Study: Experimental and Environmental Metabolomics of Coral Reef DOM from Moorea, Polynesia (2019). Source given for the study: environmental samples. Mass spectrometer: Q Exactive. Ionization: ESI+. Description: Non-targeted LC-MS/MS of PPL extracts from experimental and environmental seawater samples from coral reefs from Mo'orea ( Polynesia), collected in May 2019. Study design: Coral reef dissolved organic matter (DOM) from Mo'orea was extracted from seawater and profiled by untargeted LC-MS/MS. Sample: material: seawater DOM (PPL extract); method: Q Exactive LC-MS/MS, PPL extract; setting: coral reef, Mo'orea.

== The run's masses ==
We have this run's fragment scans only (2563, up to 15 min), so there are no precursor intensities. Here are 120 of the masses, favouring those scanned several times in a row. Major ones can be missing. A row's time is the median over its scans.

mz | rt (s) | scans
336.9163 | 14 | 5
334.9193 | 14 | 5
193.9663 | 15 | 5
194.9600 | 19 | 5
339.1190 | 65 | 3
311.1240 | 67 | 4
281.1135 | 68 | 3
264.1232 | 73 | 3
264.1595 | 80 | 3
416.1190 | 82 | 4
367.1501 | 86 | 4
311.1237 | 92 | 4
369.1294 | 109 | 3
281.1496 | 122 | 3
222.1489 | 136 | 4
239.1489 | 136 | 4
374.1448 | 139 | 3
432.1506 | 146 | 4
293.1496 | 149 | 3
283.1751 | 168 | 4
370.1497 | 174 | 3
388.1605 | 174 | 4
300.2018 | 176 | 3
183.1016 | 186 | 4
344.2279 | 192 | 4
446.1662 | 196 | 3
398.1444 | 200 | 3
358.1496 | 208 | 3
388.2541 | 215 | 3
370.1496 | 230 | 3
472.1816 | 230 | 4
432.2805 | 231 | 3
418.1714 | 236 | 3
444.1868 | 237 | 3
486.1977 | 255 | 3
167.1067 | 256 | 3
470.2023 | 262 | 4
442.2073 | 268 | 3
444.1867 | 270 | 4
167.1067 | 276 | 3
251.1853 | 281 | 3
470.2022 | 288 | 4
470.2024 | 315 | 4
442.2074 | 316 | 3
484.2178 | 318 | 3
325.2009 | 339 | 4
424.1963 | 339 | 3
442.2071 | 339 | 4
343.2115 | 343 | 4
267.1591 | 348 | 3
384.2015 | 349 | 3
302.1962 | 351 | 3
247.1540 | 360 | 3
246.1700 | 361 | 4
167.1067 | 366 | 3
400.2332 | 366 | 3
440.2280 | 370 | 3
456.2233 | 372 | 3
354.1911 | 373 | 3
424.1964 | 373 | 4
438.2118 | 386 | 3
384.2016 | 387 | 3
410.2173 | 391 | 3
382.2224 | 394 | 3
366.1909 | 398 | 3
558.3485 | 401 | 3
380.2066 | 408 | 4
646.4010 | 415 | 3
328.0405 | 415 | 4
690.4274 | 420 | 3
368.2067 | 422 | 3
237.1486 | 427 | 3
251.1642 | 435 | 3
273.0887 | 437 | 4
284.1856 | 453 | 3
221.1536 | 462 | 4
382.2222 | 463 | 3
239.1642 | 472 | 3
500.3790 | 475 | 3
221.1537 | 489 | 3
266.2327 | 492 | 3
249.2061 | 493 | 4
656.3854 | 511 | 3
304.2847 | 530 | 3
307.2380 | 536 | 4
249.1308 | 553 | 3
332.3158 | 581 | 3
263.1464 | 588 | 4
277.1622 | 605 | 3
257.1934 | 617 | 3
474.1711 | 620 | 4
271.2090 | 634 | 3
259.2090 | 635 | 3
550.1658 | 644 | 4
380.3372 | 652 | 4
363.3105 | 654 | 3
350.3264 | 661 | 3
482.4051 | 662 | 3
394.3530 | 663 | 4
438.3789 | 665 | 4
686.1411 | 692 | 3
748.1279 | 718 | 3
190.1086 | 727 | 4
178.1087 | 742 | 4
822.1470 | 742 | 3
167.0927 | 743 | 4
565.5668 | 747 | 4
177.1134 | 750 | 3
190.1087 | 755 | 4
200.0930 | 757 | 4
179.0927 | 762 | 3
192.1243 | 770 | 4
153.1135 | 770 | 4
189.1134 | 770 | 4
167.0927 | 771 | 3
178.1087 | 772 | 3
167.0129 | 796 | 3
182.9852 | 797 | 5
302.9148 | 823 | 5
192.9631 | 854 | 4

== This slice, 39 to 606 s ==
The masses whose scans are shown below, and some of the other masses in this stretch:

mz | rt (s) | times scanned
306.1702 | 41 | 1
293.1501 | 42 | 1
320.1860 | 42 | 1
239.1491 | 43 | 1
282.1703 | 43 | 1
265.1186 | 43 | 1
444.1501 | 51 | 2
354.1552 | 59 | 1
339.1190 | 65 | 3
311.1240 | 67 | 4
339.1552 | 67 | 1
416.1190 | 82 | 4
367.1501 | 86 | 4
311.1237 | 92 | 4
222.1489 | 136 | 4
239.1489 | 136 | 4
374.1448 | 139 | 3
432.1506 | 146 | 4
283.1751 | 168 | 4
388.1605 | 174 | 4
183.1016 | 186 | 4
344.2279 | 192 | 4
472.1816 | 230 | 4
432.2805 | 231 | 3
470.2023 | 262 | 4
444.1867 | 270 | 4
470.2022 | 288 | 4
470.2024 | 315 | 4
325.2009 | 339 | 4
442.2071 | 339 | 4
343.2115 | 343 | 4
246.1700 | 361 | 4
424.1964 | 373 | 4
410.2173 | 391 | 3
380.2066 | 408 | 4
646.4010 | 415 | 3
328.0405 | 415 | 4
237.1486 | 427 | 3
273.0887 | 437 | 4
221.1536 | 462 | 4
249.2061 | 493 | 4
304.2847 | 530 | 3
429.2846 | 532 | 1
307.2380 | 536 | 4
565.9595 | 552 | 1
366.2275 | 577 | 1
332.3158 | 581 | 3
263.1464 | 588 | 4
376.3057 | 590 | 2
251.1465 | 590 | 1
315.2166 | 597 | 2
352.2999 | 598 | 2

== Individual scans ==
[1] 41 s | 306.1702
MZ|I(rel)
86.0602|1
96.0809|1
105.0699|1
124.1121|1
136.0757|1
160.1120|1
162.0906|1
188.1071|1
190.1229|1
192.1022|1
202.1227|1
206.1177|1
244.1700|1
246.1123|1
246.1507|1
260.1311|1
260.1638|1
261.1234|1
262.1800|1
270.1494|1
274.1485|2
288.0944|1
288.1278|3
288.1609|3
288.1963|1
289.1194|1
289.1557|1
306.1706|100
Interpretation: The ion is C17H24NO4+. This scan alone may not settle the call.

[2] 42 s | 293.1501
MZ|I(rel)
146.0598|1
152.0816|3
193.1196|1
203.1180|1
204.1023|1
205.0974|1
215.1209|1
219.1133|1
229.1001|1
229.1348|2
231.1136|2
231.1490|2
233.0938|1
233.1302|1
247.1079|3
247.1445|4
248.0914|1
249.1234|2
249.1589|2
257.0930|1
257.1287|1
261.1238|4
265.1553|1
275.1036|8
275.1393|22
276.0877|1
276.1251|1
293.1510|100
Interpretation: Ion C15H21N2O4+, likely [M+H]+ of C15H20N2O4; structure open. This scan alone may not settle the call.
Peak assignments: 146.0598 = C9H8NO+ | 203.1180 = C12H15N2O+ (loss of C3H6O3) | 204.1023 = C12H14NO2+ (loss of C3H7NO2) | 205.0974 = C11H13N2O2+ (loss of C4H8O2) | 219.1133 = C12H15N2O2+ (loss of C3H6O2) | 231.1136 = C13H15N2O2+ (loss of C2H6O2) | 231.1490 = C14H19N2O+ (loss of CH2O3) | 247.1079 = C13H15N2O3+ (loss of C2H6O) | 247.1445 = C14H19N2O2+ (loss of CH2O2) | 248.0914 = C13H14NO4+ (loss of C2H7N) | 249.1234 = C13H17N2O3+ (loss of C2H4O) | 249.1589 = C14H21N2O2+ (loss of CO2) | 257.1287 = C15H17N2O2+ (loss of 2 H2O) | 261.1238 = C14H17N2O3+ (loss of CH4O) | 265.1553 = C14H21N2O3+ (loss of CO) | 275.1393 = C15H19N2O3+ (loss of H2O) | 293.1510 = precursor

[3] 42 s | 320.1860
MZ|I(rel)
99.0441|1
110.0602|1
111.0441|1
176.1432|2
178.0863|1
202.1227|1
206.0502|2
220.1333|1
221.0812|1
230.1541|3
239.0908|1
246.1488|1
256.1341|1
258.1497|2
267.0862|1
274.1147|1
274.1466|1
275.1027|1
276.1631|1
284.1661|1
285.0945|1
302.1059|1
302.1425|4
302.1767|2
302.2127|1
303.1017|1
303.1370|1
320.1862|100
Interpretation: Best ion formula, uncertain: C18H26NO4+.

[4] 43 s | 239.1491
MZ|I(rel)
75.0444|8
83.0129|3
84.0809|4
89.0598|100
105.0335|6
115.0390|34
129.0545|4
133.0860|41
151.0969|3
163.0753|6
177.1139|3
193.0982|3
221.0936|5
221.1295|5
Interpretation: [M+H]+ of C10H22O6, probably pentaethylene glycol, OCCOCCOCCOCCOCCO. Class: Organooxygen compounds.
Peak assignments: 75.0444 = C3H7O2+ | 89.0598 = C4H9O2+ | 105.0335 = C7H5O+ | 115.0390 = C5H7O3+ | 129.0545 = C6H9O3+ | 133.0860 = C6H13O3+
Structure candidates for C10H22O6 [M+H]+, most likely first: pentaethylene glycol, OCCOCCOCCOCCOCCO 85% | something else 15%

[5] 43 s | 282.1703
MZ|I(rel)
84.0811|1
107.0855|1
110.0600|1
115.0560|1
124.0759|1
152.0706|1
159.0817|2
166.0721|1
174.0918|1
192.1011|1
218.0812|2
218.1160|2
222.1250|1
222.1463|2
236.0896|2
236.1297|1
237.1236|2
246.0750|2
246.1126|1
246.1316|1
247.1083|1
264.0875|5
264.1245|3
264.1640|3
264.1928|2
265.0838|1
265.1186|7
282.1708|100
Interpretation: The ion is C15H24NO4+. This scan alone may not settle the call.

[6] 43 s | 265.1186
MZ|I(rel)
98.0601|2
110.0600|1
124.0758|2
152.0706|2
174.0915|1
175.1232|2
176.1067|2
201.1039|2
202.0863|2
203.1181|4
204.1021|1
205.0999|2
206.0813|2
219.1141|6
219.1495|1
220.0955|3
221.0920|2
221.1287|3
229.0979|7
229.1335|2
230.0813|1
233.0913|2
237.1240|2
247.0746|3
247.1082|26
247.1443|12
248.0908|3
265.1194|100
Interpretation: Best ion formula, uncertain: C13H17N2O4+.
Peak assignments: 98.0601 = C5H8NO+ | 110.0600 = C6H8NO+ | 124.0758 = C7H10NO+ | 152.0706 = C8H10NO2+ | 174.0915 = C11H12NO+ (loss of C2H5NO3) | 175.1232 = C11H15N2+ (loss of C2H2O4) | 176.1067 = C11H14NO+ (loss of C2H3NO3) | 202.0863 = C12H12NO2+ (loss of CH5NO2) | 203.1181 = C12H15N2O+ (loss of CH2O3) | 204.1021 = C12H14NO2+ (loss of CH3NO2) | 206.0813 = C11H12NO3+ (loss of C2H5NO) | 221.0920 = C11H13N2O3+ (loss of C2H4O) | 221.1287 = C12H17N2O2+ (loss of CO2) | 229.0979 = C13H13N2O2+ (loss of 2 H2O) | 230.0813 = C13H12NO3+ (loss of H2O + NH3) | 233.0913 = C12H13N2O3+ (loss of CH4O) | 237.1240 = C12H17N2O3+ (loss of CO) | 247.1082 = C13H15N2O3+ (loss of H2O) | 265.1194 = precursor

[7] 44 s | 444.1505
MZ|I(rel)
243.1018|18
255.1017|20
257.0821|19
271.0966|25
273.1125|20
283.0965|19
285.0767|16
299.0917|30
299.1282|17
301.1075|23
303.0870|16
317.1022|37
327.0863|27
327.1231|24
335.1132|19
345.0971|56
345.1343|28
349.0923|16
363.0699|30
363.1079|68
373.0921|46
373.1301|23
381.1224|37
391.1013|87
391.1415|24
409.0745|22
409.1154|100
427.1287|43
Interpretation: Ion C19H26NO11+, likely [M+NH4]+ of C19H22O11; structure open.
Peak assignments: 243.1018 = C15H15O3+ | 255.1017 = C16H15O3+ | 271.0966 = C16H15O4+ | 273.1125 = C16H17O4+ | 283.0965 = C17H15O4+ | 285.0767 = C16H13O5+ | 299.0917 = C17H15O5+ | 299.1282 = C18H19O4+ | 301.1075 = C17H17O5+ | 303.0870 = C16H15O6+ | 317.1022 = C17H17O6+ | 327.0863 = C18H15O6+ | 335.1132 = C17H19O7+ | 345.0971 = C18H17O7+ | 349.0923 = C17H17O8+ | 363.1079 = C18H19O8+ | 373.0921 = C19H17O8+

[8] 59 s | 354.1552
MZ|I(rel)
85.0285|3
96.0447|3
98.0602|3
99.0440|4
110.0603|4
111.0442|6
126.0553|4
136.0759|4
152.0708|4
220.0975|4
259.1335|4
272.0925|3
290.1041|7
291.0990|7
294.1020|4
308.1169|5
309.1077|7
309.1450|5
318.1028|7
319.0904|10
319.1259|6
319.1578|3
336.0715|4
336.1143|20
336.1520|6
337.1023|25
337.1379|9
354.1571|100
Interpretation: Small ions: 152.0708 C8H10NO2+, 136.0759 C8H10NO+, 126.0553 C6H8NO2+, 111.0442 C6H7O2+, 110.0603 C6H8NO+, 99.0440 C5H7O2+, 98.0602 C5H8NO+, 96.0447 C5H6NO+, 85.0285 C4H5O2+. Often a marker: 136.0759 (tyrosine immonium); isomers are possible. No confident formula. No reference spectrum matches.

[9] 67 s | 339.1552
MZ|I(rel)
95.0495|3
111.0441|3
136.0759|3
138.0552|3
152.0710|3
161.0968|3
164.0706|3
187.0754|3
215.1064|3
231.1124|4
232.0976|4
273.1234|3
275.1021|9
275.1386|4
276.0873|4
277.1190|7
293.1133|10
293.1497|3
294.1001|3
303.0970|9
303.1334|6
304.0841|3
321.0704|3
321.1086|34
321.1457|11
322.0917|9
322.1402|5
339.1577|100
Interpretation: Losses from the precursor: H2O to 321.1457, 2 H2O to 303.1334, C2H6O to 293.1133, CH2O2 + H2O to 275.1386. Small ions: 152.0710 C8H10NO2+, 138.0552 C7H8NO2+, 136.0759 C8H10NO+, 111.0441 C6H7O2+, 95.0495 C6H7O+. No confident formula. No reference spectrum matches.

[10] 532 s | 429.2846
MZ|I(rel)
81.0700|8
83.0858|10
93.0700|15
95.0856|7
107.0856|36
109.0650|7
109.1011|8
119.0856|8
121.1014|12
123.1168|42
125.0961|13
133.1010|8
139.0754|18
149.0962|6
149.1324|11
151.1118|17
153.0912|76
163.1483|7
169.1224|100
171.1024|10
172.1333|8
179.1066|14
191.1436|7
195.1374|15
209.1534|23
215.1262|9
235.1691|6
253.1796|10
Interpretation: Ion C23H41O7+, likely [M+H]+ of C23H40O7; structure open.
Peak assignments: 81.0700 = C6H9+ | 83.0858 = C6H11+ | 93.0700 = C7H9+ | 95.0856 = C7H11+ | 107.0856 = C8H11+ | 109.0650 = C7H9O+ | 109.1011 = C8H13+ | 119.0856 = C9H11+ | 121.1014 = C9H13+ | 123.1168 = C9H15+ | 125.0961 = C8H13O+ | 133.1010 = C10H13+ | 139.0754 = C8H11O2+ | 149.0962 = C10H13O+ | 149.1324 = C11H17+ | 151.1118 = C10H15O+ | 153.0912 = C9H13O2+ | 163.1483 = C12H19+ | 169.1224 = C10H17O2+ | 171.1024 = C9H15O3+ | 179.1066 = C11H15O2+ | 191.1436 = C13H19O+ | 195.1374 = C12H19O2+ | 209.1534 = C13H21O2+ | 235.1691 = C15H23O2+ | 253.1796 = C15H25O3+

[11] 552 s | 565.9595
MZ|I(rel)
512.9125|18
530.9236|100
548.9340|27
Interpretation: Losses from the precursor: NH3 to 548.9340, H2O + NH3 to 530.9236. No confident formula. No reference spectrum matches.

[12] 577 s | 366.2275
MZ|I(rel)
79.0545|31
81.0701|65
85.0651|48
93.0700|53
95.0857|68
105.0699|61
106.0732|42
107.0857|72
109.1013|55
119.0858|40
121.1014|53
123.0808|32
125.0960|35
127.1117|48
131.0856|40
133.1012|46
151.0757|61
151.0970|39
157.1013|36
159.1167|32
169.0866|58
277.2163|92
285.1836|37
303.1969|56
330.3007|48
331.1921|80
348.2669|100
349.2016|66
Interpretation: Best ion formula, uncertain: C20H32NO5+.
Peak assignments: 79.0545 = C6H7+ | 81.0701 = C6H9+ | 85.0651 = C5H9O+ | 93.0700 = C7H9+ | 95.0857 = C7H11+ | 105.0699 = C8H9+ | 107.0857 = C8H11+ | 109.1013 = C8H13+ | 119.0858 = C9H11+ | 121.1014 = C9H13+ | 123.0808 = C8H11O+ | 125.0960 = C8H13O+ | 127.1117 = C8H15O+ | 131.0856 = C10H11+ | 133.1012 = C10H13+ | 151.0757 = C9H11O2+ | 151.0970 = C6H15O4+ | 157.1013 = C12H13+ | 159.1167 = C12H15+ | 169.0866 = C9H13O3+ | 277.2163 = C18H29O2+ (loss of C2H3NO3) | 349.2016 = C20H29O5+ (loss of NH3)

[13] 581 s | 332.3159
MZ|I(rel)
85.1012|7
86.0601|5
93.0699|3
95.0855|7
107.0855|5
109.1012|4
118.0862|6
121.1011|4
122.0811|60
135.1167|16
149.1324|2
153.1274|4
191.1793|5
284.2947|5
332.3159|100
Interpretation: Best ion formula, uncertain: C19H42NO3+. This scan alone may not settle the call.
Peak assignments: 85.1012 = C6H13+ | 86.0601 = C4H8NO+ | 93.0699 = C7H9+ | 95.0855 = C7H11+ | 107.0855 = C8H11+ | 109.1012 = C8H13+ | 118.0862 = C5H12NO2+ | 121.1011 = C9H13+ | 122.0811 = C4H12NO3+ | 135.1167 = C10H15+ | 153.1274 = C10H17O+ | 284.2947 = C18H38NO+ (loss of CH4O2) | 332.3159 = precursor

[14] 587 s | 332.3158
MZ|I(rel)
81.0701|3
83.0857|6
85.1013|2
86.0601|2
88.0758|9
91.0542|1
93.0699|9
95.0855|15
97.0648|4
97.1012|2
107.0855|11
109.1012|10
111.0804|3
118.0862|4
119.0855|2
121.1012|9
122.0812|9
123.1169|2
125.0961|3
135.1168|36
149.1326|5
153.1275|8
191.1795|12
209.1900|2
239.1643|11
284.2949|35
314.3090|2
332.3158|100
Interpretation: Best ion formula, uncertain: C19H42NO3+. This scan alone may not settle the call.
Peak assignments: 81.0701 = C6H9+ | 83.0857 = C6H11+ | 85.1013 = C6H13+ | 86.0601 = C4H8NO+ | 88.0758 = C4H10NO+ | 93.0699 = C7H9+ | 95.0855 = C7H11+ | 97.0648 = C6H9O+ | 97.1012 = C7H13+ | 107.0855 = C8H11+ | 109.1012 = C8H13+ | 111.0804 = C7H11O+ | 118.0862 = C5H12NO2+ | 119.0855 = C9H11+ | 121.1012 = C9H13+ | 122.0812 = C4H12NO3+ | 123.1169 = C9H15+ | 125.0961 = C8H13O+ | 135.1168 = C10H15+ | 149.1326 = C11H17+ | 153.1275 = C10H17O+ | 284.2949 = C18H38NO+ (loss of CH4O2) | 332.3158 = precursor

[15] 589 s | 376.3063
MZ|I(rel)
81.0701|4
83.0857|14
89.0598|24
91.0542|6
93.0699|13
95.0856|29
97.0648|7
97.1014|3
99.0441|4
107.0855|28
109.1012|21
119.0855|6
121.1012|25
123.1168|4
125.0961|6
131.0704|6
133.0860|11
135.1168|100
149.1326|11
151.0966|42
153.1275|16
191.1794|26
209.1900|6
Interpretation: Ranked ion formulas (unconfirmed): C20H42NO5+ 0.60. Under C20H42NO5+: fragments: 191.1794 C14H23+, 153.1275 C10H17O+, 151.0966 C6H15O4+, 149.1326 C11H17+, 135.1168 C10H15+, 131.0704 C6H11O3+, 125.0961 C8H13O+, 123.1168 C9H15+, 121.1012 C9H13+, 119.0855 C9H11+, 109.1012 C8H13+, 107.0855 C8H11+, 97.0648 C6H9O+, 95.0856 C7H11+, 93.0699 C7H9+, 91.0542 C7H7+, 83.0857 C6H11+, 81.0701 C6H9+. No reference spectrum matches.

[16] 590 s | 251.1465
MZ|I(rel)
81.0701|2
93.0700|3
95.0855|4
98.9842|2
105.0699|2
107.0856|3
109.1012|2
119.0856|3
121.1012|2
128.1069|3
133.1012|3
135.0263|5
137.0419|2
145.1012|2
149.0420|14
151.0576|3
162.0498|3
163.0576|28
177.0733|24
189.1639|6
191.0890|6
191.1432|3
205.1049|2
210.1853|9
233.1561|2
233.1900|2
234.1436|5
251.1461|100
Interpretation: Ion C15H23OS+, likely [M+H]+ of C15H22OS; structure open.
Peak assignments: 81.0701 = C6H9+ | 93.0700 = C7H9+ | 95.0855 = C7H11+ | 105.0699 = C8H9+ | 107.0856 = C8H11+ | 109.1012 = C8H13+ | 119.0856 = C9H11+ | 121.1012 = C9H13+ | 133.1012 = C10H13+ | 135.0263 = C8H7S+ | 137.0419 = C8H9S+ | 145.1012 = C11H13+ | 149.0420 = C9H9S+ | 151.0576 = C9H11S+ | 163.0576 = C10H11S+ (loss of C5H12O) | 177.0733 = C11H13S+ (loss of C4H10O) | 189.1639 = C14H21+ (loss of CH2OS) | 191.0890 = C12H15S+ (loss of C3H8O) | 191.1432 = C13H19O+ (loss of C2H4S) | 205.1049 = C13H17S+ (loss of C2H6O) | 234.1436 = C15H22S+• | 251.1461 = precursor

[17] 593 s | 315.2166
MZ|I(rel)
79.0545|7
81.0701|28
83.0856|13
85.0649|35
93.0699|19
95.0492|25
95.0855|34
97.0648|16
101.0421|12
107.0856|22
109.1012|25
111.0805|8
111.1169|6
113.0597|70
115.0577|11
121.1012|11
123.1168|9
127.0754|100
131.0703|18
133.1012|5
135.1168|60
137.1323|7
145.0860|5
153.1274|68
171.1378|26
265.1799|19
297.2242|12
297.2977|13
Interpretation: Ion C17H31O5+, likely [M+H]+ of C17H30O5; structure open.
Peak assignments: 79.0545 = C6H7+ | 81.0701 = C6H9+ | 83.0856 = C6H11+ | 85.0649 = C5H9O+ | 93.0699 = C7H9+ | 95.0492 = C6H7O+ | 95.0855 = C7H11+ | 97.0648 = C6H9O+ | 107.0856 = C8H11+ | 109.1012 = C8H13+ | 111.0805 = C7H11O+ | 111.1169 = C8H15+ | 113.0597 = C6H9O2+ | 121.1012 = C9H13+ | 123.1168 = C9H15+ | 127.0754 = C7H11O2+ | 131.0703 = C6H11O3+ | 133.1012 = C10H13+ | 135.1168 = C10H15+ | 137.1323 = C10H17+ | 145.0860 = C7H13O3+ | 153.1274 = C10H17O+ | 171.1378 = C10H19O2+ | 265.1799 = C16H25O3+

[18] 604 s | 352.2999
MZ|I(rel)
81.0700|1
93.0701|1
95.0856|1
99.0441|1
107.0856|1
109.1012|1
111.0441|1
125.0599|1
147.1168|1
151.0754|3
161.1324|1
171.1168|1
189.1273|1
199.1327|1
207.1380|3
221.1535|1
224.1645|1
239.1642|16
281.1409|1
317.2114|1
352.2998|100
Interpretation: Small ions: 151.0754 C9H11O2+, 147.1168 C11H15+, 109.1012 C8H13+. No confident formula. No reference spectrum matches.

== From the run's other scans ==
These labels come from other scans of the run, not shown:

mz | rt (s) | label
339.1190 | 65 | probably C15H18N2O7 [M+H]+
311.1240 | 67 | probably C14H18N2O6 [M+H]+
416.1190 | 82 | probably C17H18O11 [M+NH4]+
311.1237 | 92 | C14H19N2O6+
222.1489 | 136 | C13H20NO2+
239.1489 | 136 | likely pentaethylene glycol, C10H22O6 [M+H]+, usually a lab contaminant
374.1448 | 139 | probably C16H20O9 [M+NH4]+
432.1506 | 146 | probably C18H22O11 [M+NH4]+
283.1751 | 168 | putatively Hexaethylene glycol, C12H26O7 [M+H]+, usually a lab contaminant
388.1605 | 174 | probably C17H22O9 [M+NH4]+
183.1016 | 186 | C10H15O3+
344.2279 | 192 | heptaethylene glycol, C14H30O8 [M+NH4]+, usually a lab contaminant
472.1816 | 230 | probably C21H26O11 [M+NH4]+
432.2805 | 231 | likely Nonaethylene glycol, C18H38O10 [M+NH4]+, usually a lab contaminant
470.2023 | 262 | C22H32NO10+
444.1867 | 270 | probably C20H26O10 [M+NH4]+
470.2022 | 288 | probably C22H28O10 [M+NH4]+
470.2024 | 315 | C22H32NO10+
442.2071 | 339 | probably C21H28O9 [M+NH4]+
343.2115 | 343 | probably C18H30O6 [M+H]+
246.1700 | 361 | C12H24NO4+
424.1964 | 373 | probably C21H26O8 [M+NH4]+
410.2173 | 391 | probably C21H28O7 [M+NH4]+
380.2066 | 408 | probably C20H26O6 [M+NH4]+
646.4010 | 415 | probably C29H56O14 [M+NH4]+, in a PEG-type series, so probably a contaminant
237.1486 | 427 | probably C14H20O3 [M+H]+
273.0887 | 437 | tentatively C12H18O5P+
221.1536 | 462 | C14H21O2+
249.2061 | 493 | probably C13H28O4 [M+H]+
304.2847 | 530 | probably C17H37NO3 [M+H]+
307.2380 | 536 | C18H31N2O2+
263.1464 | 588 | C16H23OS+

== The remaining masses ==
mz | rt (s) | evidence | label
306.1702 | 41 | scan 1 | probably C17H24NO4+
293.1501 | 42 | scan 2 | probably C15H20N2O4 [M+H]+
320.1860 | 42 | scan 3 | tentatively C18H26NO4+
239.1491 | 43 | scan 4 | likely pentaethylene glycol, C10H22O6 [M+H]+, usually a lab contaminant
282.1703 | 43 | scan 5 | probably C15H24NO4+
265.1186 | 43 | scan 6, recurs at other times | tentatively C13H17N2O4+ (perhaps background, or a peak's tail)
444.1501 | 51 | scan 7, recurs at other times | probably C19H22O11 [M+NH4]+ (perhaps background, or a peak's tail)
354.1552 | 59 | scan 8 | unknown
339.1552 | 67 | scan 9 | unknown
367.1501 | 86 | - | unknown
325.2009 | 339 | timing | probably [M+H-H2O]+ of the molecule that gives 343.2115 (C18H30O6)
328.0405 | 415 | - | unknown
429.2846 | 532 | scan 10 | probably C23H40O7 [M+H]+
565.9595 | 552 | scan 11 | unknown
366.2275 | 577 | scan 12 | tentatively C20H32NO5+
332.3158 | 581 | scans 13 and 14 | tentatively C19H42NO3+
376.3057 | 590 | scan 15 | unknown
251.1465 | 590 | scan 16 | probably C15H22OS [M+H]+
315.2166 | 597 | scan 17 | probably C17H30O5 [M+H]+
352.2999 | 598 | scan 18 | unknown

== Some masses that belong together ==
- At 343 s, 2 masses probably come from one molecule, C18H30O6: 343.2115 [M+H]+ and 325.2009 [M+H-H2O]+.